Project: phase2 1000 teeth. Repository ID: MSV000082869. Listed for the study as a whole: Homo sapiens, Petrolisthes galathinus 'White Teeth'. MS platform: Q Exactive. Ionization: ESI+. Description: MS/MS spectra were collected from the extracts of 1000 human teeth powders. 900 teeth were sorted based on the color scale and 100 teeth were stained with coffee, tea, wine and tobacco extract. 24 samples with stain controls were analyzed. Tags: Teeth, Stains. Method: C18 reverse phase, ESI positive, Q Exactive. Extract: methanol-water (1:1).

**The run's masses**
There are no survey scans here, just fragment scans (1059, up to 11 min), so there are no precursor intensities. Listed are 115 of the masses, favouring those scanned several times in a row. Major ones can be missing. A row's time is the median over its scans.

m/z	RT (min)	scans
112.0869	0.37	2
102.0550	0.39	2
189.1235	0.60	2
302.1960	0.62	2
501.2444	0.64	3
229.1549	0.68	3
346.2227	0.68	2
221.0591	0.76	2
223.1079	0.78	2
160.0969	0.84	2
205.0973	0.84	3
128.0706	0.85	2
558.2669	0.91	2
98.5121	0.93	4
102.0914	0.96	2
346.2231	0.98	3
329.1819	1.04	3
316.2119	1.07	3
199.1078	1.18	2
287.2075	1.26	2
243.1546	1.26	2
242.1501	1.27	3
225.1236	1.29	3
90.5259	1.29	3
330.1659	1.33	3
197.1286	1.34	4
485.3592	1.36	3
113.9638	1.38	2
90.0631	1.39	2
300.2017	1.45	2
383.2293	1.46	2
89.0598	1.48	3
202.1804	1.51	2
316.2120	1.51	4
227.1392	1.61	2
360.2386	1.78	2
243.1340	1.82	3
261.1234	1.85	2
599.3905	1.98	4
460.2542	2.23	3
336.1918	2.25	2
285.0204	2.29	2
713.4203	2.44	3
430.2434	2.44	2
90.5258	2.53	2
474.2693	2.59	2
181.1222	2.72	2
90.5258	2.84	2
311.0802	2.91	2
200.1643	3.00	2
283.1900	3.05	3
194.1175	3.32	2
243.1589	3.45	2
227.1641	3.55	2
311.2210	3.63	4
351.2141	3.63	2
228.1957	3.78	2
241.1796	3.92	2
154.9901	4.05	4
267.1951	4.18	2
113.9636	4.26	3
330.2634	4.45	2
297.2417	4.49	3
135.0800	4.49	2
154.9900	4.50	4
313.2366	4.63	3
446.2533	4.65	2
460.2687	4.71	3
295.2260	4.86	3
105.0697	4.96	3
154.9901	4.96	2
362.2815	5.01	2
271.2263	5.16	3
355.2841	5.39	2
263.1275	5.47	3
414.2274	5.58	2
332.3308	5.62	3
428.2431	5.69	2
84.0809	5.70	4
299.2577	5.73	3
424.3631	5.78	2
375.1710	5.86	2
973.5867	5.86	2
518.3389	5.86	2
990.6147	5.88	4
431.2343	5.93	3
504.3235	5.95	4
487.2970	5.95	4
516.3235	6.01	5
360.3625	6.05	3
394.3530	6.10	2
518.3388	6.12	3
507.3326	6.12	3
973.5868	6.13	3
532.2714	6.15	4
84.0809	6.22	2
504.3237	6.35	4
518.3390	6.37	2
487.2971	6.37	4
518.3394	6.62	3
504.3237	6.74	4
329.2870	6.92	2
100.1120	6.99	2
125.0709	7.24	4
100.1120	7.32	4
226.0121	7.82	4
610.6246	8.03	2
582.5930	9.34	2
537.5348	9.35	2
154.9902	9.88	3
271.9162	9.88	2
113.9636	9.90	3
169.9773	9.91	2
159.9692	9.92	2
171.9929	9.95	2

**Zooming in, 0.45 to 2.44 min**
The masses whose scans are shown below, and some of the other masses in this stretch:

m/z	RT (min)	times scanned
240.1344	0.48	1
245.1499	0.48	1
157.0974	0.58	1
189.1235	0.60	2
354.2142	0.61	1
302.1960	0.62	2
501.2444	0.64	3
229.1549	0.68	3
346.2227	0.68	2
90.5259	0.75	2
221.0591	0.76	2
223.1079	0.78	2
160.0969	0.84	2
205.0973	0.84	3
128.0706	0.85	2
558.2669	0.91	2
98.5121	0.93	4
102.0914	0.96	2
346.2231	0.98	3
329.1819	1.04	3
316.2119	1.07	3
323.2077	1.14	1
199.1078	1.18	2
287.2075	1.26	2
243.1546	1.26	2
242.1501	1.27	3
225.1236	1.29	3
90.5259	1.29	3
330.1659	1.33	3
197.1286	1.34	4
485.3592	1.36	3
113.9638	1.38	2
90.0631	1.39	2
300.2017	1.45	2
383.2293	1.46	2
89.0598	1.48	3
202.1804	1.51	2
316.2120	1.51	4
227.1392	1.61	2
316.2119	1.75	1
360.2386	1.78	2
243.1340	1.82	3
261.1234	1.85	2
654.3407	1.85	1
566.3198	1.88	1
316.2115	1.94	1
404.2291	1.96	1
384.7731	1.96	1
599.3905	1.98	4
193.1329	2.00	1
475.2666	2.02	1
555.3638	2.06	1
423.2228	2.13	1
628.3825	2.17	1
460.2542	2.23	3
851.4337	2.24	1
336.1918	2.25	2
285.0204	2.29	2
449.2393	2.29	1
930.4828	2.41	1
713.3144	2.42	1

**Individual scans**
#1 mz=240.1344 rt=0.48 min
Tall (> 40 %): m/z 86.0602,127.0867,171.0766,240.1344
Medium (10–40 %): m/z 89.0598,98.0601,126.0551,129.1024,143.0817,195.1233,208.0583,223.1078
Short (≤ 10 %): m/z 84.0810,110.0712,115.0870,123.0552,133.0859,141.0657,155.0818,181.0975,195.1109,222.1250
The ion is C11H18N3O3+. Likely class: Carboxylic acids and derivatives.
Peaks: m/z 84.0810 C5H10N+; m/z 86.0602 C4H8NO+; m/z 98.0601 C5H8NO+; m/z 110.0712 C5H8N3+; m/z 115.0870 C5H11N2O+; m/z 123.0552 C6H7N2O+; m/z 126.0551 C6H8NO2+; m/z 127.0867 C6H11N2O+; m/z 129.1024 C6H13N2O+; m/z 141.0657 C6H9N2O2+ loss of C5H9NO; m/z 143.0817 C6H11N2O2+ loss of C5H7NO; m/z 155.0818 C7H11N2O2+ loss of C4H7NO; m/z 171.0766 C7H11N2O3+ loss of C4H7N; m/z 181.0975 C9H13N2O2+ loss of C2H5NO; m/z 222.1250 C11H16N3O2+ loss of H2O; m/z 223.1078 C11H15N2O3+ loss of NH3; m/z 240.1344 precursor

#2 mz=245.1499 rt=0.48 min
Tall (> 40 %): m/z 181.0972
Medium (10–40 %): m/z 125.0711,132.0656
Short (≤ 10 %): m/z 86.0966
Ion C11H21N2O4+, likely [M+H]+ of C11H20N2O4; structure open. Likely class: Carboxylic acids and derivatives.
Peaks: m/z 86.0966 C5H12N+; m/z 125.0711 C6H9N2O+; m/z 132.0656 C5H10NO3+; m/z 181.0972 C9H13N2O2+
Structure candidates for C11H20N2O4 [M+H]+, most likely first: 0.10 CC(C)CC(N)C(=O)N1CC(O)CC1C(=O)O; 0.07 isoleucyl-hydroxyproline, CCC(C)C(N)C(=O)N1CC(O)CC1C(=O)O; 0.83 something else

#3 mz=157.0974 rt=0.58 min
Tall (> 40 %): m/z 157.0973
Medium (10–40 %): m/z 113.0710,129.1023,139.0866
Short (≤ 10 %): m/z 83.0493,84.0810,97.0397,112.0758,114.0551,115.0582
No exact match. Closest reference: 5-aminopentanoate, NCCCCC(=O)O ([M+H-H2O]+ 100.0757), shifted by +57.0215 (+C2H3NO). That gives C7H13N2O2+. Treat the relationship as a lead only.
Peaks: m/z 83.0493 C5H7O+ loss of C2H6N2O; m/z 112.0758 C6H10NO+ loss of CH3NO; m/z 113.0710 C5H9N2O+ loss of C2H4O; m/z 114.0551 C5H8NO2+ loss of C2H5N; m/z 129.1023 C6H13N2O+ loss of CO; m/z 139.0866 C7H11N2O+ loss of H2O; m/z 157.0973 precursor

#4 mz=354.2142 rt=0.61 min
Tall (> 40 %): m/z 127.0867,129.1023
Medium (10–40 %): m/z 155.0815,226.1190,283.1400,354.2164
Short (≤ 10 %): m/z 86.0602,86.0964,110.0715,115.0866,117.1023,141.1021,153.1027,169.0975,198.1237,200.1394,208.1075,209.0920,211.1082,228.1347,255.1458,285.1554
Ion C16H28N5O4+, likely [M+H]+ of C16H27N5O4; structure open.
Peaks: m/z 86.0602 C4H8NO+; m/z 86.0964 C5H12N+; m/z 110.0715 C5H8N3+; m/z 115.0866 C5H11N2O+; m/z 117.1023 C5H13N2O+; m/z 127.0867 C6H11N2O+; m/z 129.1023 C6H13N2O+; m/z 141.1021 C7H13N2O+; m/z 153.1027 C8H13N2O+; m/z 155.0815 C7H11N2O2+; m/z 169.0975 C8H13N2O2+; m/z 198.1237 C9H16N3O2+; m/z 200.1394 C9H18N3O2+; m/z 208.1075 C10H14N3O2+; m/z 209.0920 C10H13N2O3+; m/z 211.1082 C10H15N2O3+; m/z 226.1190 C10H16N3O3+; m/z 228.1347 C10H18N3O3+; m/z 255.1458 C11H19N4O3+ loss of C5H9NO; m/z 283.1400 C12H19N4O4+ loss of C4H9N; m/z 285.1554 C12H21N4O4+ loss of C4H7N; m/z 354.2164 precursor

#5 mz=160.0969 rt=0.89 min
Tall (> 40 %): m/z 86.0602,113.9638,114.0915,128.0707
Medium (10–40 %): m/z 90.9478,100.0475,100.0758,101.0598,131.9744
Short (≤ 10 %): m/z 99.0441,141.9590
The ion is C7H14NO3+.
Peaks: m/z 86.0602 C4H8NO+ loss of C3H6O2; m/z 99.0441 C5H7O2+ loss of C2H7NO; m/z 100.0758 C5H10NO+ loss of C2H4O2; m/z 101.0598 C5H9O2+ loss of C2H5NO; m/z 114.0915 C6H12NO+ loss of CH2O2; m/z 128.0707 C6H10NO2+ loss of CH4O

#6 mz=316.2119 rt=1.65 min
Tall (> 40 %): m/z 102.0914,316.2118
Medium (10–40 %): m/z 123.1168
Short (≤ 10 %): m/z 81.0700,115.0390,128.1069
Ion C16H30NO5+, likely [M+H]+ of C16H29NO5; structure open. Likely class: Fatty Acyls.
Peaks: m/z 81.0700 C6H9+; m/z 102.0914 C5H12NO+; m/z 115.0390 C5H7O3+; m/z 123.1168 C9H15+; m/z 128.1069 C7H14NO+; m/z 316.2118 precursor
Structure candidates for C16H29NO5 [M+H]+, most likely first: 0.11 COC(=O)CCC(=O)OCCN1C(C)(C)CC(O)CC1(C)C; 0.03 CC1(C)CC(OC(=O)CCCC(=O)O)CC(C)(C)N1CCO (in silico); 0.03 COC(=O)CCC(=O)OC1CC(C)(C)N(CCO)C(C)(C)C1 (in silico); 0.83 something else

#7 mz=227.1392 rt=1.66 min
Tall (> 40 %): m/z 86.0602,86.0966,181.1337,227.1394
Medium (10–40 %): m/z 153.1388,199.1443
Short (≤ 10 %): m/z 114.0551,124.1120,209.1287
The ion is C11H19N2O3+. Likely class: Carboxylic acids and derivatives.
Peaks: m/z 86.0602 C4H8NO+; m/z 86.0966 C5H12N+; m/z 114.0551 C5H8NO2+; m/z 124.1120 C8H14N+; m/z 153.1388 C9H17N2+ loss of C2H2O3; m/z 181.1337 C10H17N2O+ loss of CH2O2; m/z 199.1443 C10H19N2O2+ loss of CO; m/z 209.1287 C11H17N2O2+ loss of H2O; m/z 227.1394 precursor

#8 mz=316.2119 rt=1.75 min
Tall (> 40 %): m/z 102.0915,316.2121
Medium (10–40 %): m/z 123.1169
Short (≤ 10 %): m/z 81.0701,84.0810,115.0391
Ion C16H30NO5+, likely [M+H]+ of C16H29NO5; structure open. Likely class: Fatty Acyls.
Peaks: m/z 81.0701 C6H9+; m/z 84.0810 C5H10N+; m/z 102.0915 C5H12NO+; m/z 115.0391 C5H7O3+; m/z 123.1169 C9H15+; m/z 316.2121 precursor
Structure candidates for C16H29NO5 [M+H]+, most likely first: 0.11 COC(=O)CCC(=O)OCCN1C(C)(C)CC(O)CC1(C)C; 0.03 CC1(C)CC(OC(=O)CCCC(=O)O)CC(C)(C)N1CCO (in silico); 0.03 COC(=O)CCC(=O)OC1CC(C)(C)N(CCO)C(C)(C)C1 (in silico); 0.83 something else

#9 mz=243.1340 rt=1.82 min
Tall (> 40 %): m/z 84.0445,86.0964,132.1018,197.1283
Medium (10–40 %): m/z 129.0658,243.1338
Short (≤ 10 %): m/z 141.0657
The ion is C11H19N2O4+. Likely class: Carboxylic acids and derivatives.
Peaks: m/z 84.0445 C4H6NO+; m/z 86.0964 C5H12N+; m/z 129.0658 C5H9N2O2+; m/z 132.1018 C6H14NO2+; m/z 141.0657 C6H9N2O2+; m/z 197.1283 C10H17N2O2+ loss of CH2O2; m/z 243.1338 precursor

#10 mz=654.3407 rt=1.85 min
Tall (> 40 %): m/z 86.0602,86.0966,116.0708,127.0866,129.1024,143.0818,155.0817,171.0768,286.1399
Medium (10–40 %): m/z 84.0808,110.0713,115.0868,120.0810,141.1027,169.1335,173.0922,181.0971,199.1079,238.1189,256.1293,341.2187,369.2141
Small ions: 173.0922 C7H13N2O3+, 155.0817 C7H11N2O2+, 141.1027 C7H13N2O+, 129.1024 C6H13N2O+, 120.0810 C8H10N+, 116.0708 C5H10NO2+, 115.0868 C5H11N2O+, 86.0966 C5H12N+, 86.0602 C4H8NO+, 84.0808 C5H10N+. No confident formula. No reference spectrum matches.

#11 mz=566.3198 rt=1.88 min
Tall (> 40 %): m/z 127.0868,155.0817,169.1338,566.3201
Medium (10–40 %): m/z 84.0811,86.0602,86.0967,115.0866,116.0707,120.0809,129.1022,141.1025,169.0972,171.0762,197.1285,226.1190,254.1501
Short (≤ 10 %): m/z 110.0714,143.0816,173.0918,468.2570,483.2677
Small ions: 173.0918 C7H13N2O3+, 171.0762 C7H11N2O3+, 155.0817 C7H11N2O2+, 143.0816 C6H11N2O2+, 141.1025 C7H13N2O+, 127.0868 C6H11N2O+, 120.0809 C8H10N+, 116.0707 C5H10NO2+, 115.0866 C5H11N2O+, 86.0967 C5H12N+, 86.0602 C4H8NO+, 84.0811 C5H10N+. No confident formula. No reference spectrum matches.

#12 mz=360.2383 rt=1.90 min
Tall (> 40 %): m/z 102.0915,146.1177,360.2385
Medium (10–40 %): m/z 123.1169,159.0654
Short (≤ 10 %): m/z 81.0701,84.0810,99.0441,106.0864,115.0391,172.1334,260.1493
Ion C18H34NO6+, likely [M+H]+ of C18H33NO6; structure open.
Peaks: m/z 81.0701 C6H9+; m/z 84.0810 C5H10N+; m/z 99.0441 C5H7O2+; m/z 102.0915 C5H12NO+; m/z 106.0864 C4H12NO2+; m/z 115.0391 C5H7O3+; m/z 123.1169 C9H15+; m/z 146.1177 C7H16NO2+; m/z 159.0654 C7H11O4+; m/z 172.1334 C9H18NO2+; m/z 260.1493 C12H22NO5+; m/z 360.2385 precursor
Structure candidates for C18H33NO6 [M+H]+, most likely first: 0.04 COC(=O)CCC(=O)OC1CC(C)(C)N(OCC(C)(C)O)C(C)(C)C1; 0.03 CC(C)(O)CON1C(C)(C)CC(OC(=O)CCCC(=O)O)CC1(C)C; 0.03 CC1(C)CC(O)CC(C)(C)N1CCOCCOC(=O)CCCC(=O)O (in silico); 0.90 something else

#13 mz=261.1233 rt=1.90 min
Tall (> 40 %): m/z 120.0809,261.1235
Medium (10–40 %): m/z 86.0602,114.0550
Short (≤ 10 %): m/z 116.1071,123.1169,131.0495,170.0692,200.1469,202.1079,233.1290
[M+H]+ of C14H16N2O3. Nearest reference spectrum cyclo(Phe-4-Hyp), O=C1NC(Cc2ccccc2)C(=O)N2CC(O)CC12; the fit is partial, so an isomer is as likely. (Organic acids and derivatives > Carboxylic acids and derivatives).
Peaks: m/z 114.0550 C5H8NO2+; m/z 120.0809 C8H10N+; m/z 131.0495 C9H7O+; m/z 233.1290 C13H17N2O2+ loss of CO; m/z 261.1235 precursor

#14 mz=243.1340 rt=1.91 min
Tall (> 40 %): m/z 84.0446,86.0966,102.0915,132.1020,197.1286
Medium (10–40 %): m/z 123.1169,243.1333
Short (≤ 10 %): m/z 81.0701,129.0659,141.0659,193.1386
The ion is C11H19N2O4+. Likely class: Carboxylic acids and derivatives.
Peaks: m/z 81.0701 C6H9+; m/z 84.0446 C4H6NO+; m/z 86.0966 C5H12N+; m/z 102.0915 C5H12NO+; m/z 123.1169 C9H15+; m/z 129.0659 C5H9N2O2+; m/z 132.1020 C6H14NO2+; m/z 141.0659 C6H9N2O2+; m/z 197.1286 C10H17N2O2+ loss of CH2O2; m/z 243.1333 precursor

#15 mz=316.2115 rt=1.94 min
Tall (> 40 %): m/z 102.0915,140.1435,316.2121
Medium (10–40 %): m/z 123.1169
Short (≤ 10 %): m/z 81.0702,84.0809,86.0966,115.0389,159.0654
Ion C16H30NO5+, likely [M+H]+ of C16H29NO5; structure open. Likely class: Fatty Acyls.
Peaks: m/z 81.0702 C6H9+; m/z 84.0809 C5H10N+; m/z 86.0966 C5H12N+; m/z 102.0915 C5H12NO+; m/z 115.0389 C5H7O3+; m/z 123.1169 C9H15+; m/z 140.1435 C9H18N+; m/z 159.0654 C7H11O4+; m/z 316.2121 precursor
Structure candidates for C16H29NO5 [M+H]+, most likely first: 0.50 COC(=O)CCC(=O)OCCN1C(C)(C)CC(O)CC1(C)C; 0.06 C=C(CC(=O)OC)OOCCN1C(C)(C)CC(O)CC1(C)C; 0.44 something else

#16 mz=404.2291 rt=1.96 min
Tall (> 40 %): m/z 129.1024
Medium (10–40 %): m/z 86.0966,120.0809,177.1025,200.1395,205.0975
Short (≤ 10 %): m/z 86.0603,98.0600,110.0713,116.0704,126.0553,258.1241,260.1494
Small ions: 126.0553 C6H8NO2+, 120.0809 C8H10N+, 116.0704 C5H10NO2+, 86.0966 C5H12N+, 86.0603 C4H8NO+. No confident formula. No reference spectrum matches.

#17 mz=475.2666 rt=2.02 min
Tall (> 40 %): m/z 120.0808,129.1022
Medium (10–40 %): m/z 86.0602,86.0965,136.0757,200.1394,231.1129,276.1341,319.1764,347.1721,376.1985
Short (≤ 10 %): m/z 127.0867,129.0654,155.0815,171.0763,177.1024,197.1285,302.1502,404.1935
Tentative composition C23H35N6O5+.
Peaks: m/z 86.0602 C4H8NO+; m/z 86.0965 C5H12N+; m/z 120.0808 C8H10N+; m/z 127.0867 C6H11N2O+; m/z 129.0654 C5H9N2O2+; m/z 129.1022 C6H13N2O+; m/z 136.0757 C8H10NO+; m/z 155.0815 C7H11N2O2+; m/z 171.0763 C7H11N2O3+; m/z 177.1024 C10H13N2O+; m/z 197.1285 C10H17N2O2+; m/z 200.1394 C9H18N3O2+; m/z 231.1129 C13H15N2O2+; m/z 276.1341 C14H18N3O3+; m/z 302.1502 C16H20N3O3+; m/z 319.1764 C16H23N4O3+; m/z 347.1721 C17H23N4O4+; m/z 376.1985 C18H26N5O4+ loss of C5H9NO; m/z 404.1935 C19H26N5O5+ loss of C4H9N

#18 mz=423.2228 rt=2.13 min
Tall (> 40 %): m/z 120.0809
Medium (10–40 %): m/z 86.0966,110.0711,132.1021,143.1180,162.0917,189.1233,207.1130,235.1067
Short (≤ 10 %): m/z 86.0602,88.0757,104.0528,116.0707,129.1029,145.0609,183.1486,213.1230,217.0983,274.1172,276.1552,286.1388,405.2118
Ion C20H31N4O6+, likely [M+H]+ of C20H30N4O6; structure open. Likely class: Polypeptides.
Peaks: m/z 86.0602 C4H8NO+; m/z 86.0966 C5H12N+; m/z 88.0757 C4H10NO+; m/z 110.0711 C5H8N3+; m/z 116.0707 C5H10NO2+; m/z 120.0809 C8H10N+; m/z 129.1029 C6H13N2O+; m/z 132.1021 C6H14NO2+; m/z 143.1180 C7H15N2O+; m/z 145.0609 C5H9N2O3+; m/z 162.0917 C10H12NO+; m/z 183.1486 C10H19N2O+; m/z 189.1233 C8H17N2O3+; m/z 207.1130 C11H15N2O2+; m/z 213.1230 C10H17N2O3+; m/z 217.0983 C12H13N2O2+; m/z 235.1067 C12H15N2O3+; m/z 274.1172 C14H16N3O3+; m/z 276.1552 C11H22N3O5+; m/z 286.1388 C12H20N3O5+; m/z 405.2118 C20H29N4O5+ loss of H2O

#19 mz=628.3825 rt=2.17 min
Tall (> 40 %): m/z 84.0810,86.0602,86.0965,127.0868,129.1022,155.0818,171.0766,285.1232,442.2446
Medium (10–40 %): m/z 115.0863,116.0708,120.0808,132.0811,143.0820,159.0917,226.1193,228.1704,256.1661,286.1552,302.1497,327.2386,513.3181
Small ions: 171.0766 C7H11N2O3+, 159.0917 C10H11N2+, 132.0811 C9H10N+, 127.0868 C6H11N2O+, 120.0808 C8H10N+, 116.0708 C5H10NO2+, 115.0863 C5H11N2O+, 86.0965 C5H12N+, 86.0602 C4H8NO+, 84.0810 C5H10N+. No confident formula. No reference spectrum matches.

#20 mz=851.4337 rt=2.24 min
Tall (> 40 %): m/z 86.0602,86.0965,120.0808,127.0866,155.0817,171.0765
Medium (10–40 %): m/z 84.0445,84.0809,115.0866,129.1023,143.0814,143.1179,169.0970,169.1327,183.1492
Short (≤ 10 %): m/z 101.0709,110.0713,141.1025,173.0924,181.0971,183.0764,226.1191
Small ions: 171.0765 C7H11N2O3+, 155.0817 C7H11N2O2+, 143.0814 C6H11N2O2+, 141.1025 C7H13N2O+, 120.0808 C8H10N+, 115.0866 C5H11N2O+, 101.0709 C4H9N2O+, 86.0965 C5H12N+, 86.0602 C4H8NO+, 84.0809 C5H10N+, 84.0445 C4H6NO+. No confident formula. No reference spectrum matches.

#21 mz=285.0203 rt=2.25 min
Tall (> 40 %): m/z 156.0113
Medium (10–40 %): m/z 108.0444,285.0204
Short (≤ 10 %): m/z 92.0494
Sulfachloropyridazine, C10H9ClN4O2S, [M+H]+, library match (level 2). SMILES Nc1ccc(S(=O)(=O)Nc2ccc(Cl)nn2)cc1 Regioisomers cannot be ruled out by MS2. (Benzene and substituted derivatives).
Peaks: m/z 92.0494 C6H6N+ (*c1ccc(N)cc1); m/z 108.0444 C6H6NO+; m/z 156.0113 C6H6NO2S+ (*S(=O)(=O)c1ccc(N)cc1); m/z 285.0204 precursor

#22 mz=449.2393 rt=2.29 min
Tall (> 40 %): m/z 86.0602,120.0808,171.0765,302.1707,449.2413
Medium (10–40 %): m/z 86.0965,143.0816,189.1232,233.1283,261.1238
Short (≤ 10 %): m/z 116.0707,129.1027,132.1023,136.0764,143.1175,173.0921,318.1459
Ion C22H33N4O6+, likely [M+H]+ of C22H32N4O6; structure open. Likely class: Carboxylic acids and derivatives.
Peaks: m/z 86.0602 C4H8NO+; m/z 86.0965 C5H12N+; m/z 116.0707 C5H10NO2+; m/z 120.0808 C8H10N+; m/z 129.1027 C6H13N2O+; m/z 132.1023 C6H14NO2+; m/z 136.0764 C8H10NO+; m/z 143.0816 C6H11N2O2+; m/z 143.1175 C7H15N2O+; m/z 171.0765 C7H11N2O3+; m/z 173.0921 C7H13N2O3+; m/z 189.1232 C8H17N2O3+; m/z 233.1283 C13H17N2O2+; m/z 261.1238 C14H17N2O3+; m/z 302.1707 C13H24N3O5+; m/z 318.1459 C16H20N3O4+; m/z 449.2413 precursor

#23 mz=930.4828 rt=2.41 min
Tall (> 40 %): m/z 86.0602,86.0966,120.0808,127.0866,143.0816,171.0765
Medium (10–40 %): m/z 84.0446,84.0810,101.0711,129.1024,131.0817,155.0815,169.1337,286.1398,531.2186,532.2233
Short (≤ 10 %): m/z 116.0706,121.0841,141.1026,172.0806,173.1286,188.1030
Small ions: 171.0765 C7H11N2O3+, 143.0816 C6H11N2O2+, 141.1026 C7H13N2O+, 131.0817 C5H11N2O2+, 129.1024 C6H13N2O+, 120.0808 C8H10N+, 116.0706 C5H10NO2+, 101.0711 C4H9N2O+, 86.0966 C5H12N+, 86.0602 C4H8NO+, 84.0810 C5H10N+, 84.0446 C4H6NO+. No confident formula. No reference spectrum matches.

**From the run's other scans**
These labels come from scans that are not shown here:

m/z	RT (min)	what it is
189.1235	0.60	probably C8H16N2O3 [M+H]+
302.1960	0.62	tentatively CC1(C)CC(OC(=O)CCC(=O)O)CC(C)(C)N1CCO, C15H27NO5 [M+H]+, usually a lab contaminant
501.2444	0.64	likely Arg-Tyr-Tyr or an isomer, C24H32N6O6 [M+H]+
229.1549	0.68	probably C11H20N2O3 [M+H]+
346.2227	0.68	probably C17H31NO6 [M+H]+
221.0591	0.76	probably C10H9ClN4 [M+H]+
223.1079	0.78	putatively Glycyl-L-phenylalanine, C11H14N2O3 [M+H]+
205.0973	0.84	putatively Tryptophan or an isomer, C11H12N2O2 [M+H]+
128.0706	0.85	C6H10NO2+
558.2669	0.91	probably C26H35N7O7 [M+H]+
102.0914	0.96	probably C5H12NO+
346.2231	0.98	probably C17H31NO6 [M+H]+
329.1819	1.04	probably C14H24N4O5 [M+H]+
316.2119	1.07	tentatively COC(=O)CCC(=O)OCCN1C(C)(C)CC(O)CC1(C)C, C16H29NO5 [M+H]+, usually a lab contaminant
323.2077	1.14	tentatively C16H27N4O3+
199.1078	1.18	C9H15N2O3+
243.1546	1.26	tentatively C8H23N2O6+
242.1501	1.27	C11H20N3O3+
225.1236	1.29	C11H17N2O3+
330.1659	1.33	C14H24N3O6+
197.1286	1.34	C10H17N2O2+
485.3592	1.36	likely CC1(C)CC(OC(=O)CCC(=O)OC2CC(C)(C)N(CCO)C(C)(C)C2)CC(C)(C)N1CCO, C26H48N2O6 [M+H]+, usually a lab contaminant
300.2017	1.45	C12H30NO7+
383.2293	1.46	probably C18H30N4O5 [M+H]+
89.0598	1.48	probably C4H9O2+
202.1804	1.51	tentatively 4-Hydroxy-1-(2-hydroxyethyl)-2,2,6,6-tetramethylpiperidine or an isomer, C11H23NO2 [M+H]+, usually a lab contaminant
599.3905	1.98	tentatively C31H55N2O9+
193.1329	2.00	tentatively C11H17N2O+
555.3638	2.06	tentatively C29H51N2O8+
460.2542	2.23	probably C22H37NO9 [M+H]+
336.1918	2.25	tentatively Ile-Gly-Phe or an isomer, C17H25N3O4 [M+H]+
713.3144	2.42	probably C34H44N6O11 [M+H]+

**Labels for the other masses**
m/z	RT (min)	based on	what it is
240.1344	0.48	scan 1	C11H18N3O3+
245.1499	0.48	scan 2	probably C11H20N2O4 [M+H]+
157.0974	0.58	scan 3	C7H13N2O2+
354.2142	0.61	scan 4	probably C16H27N5O4 [M+H]+
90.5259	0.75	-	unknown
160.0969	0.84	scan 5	C7H14NO3+
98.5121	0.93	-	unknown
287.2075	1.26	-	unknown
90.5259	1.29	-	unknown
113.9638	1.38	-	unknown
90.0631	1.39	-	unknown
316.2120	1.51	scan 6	probably C16H29NO5 [M+H]+
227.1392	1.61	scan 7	C11H19N2O3+
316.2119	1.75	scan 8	probably C16H29NO5 [M+H]+
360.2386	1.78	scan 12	probably C18H33NO6 [M+H]+
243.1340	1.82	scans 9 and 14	C11H19N2O4+
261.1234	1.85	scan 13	tentatively cyclo(Phe-4-Hyp) or an isomer, C14H16N2O3 [M+H]+
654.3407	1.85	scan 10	unknown
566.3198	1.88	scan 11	unknown
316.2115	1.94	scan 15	probably C16H29NO5 [M+H]+
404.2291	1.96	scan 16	unknown
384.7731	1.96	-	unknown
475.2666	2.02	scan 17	tentatively C23H35N6O5+
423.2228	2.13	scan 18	probably C20H30N4O6 [M+H]+
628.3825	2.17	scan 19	unknown
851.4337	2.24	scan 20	unknown
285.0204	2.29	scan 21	putatively Sulfachloropyridazine, C10H9ClN4O2S [M+H]+, often an added standard
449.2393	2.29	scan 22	probably C22H32N4O6 [M+H]+
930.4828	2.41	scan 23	unknown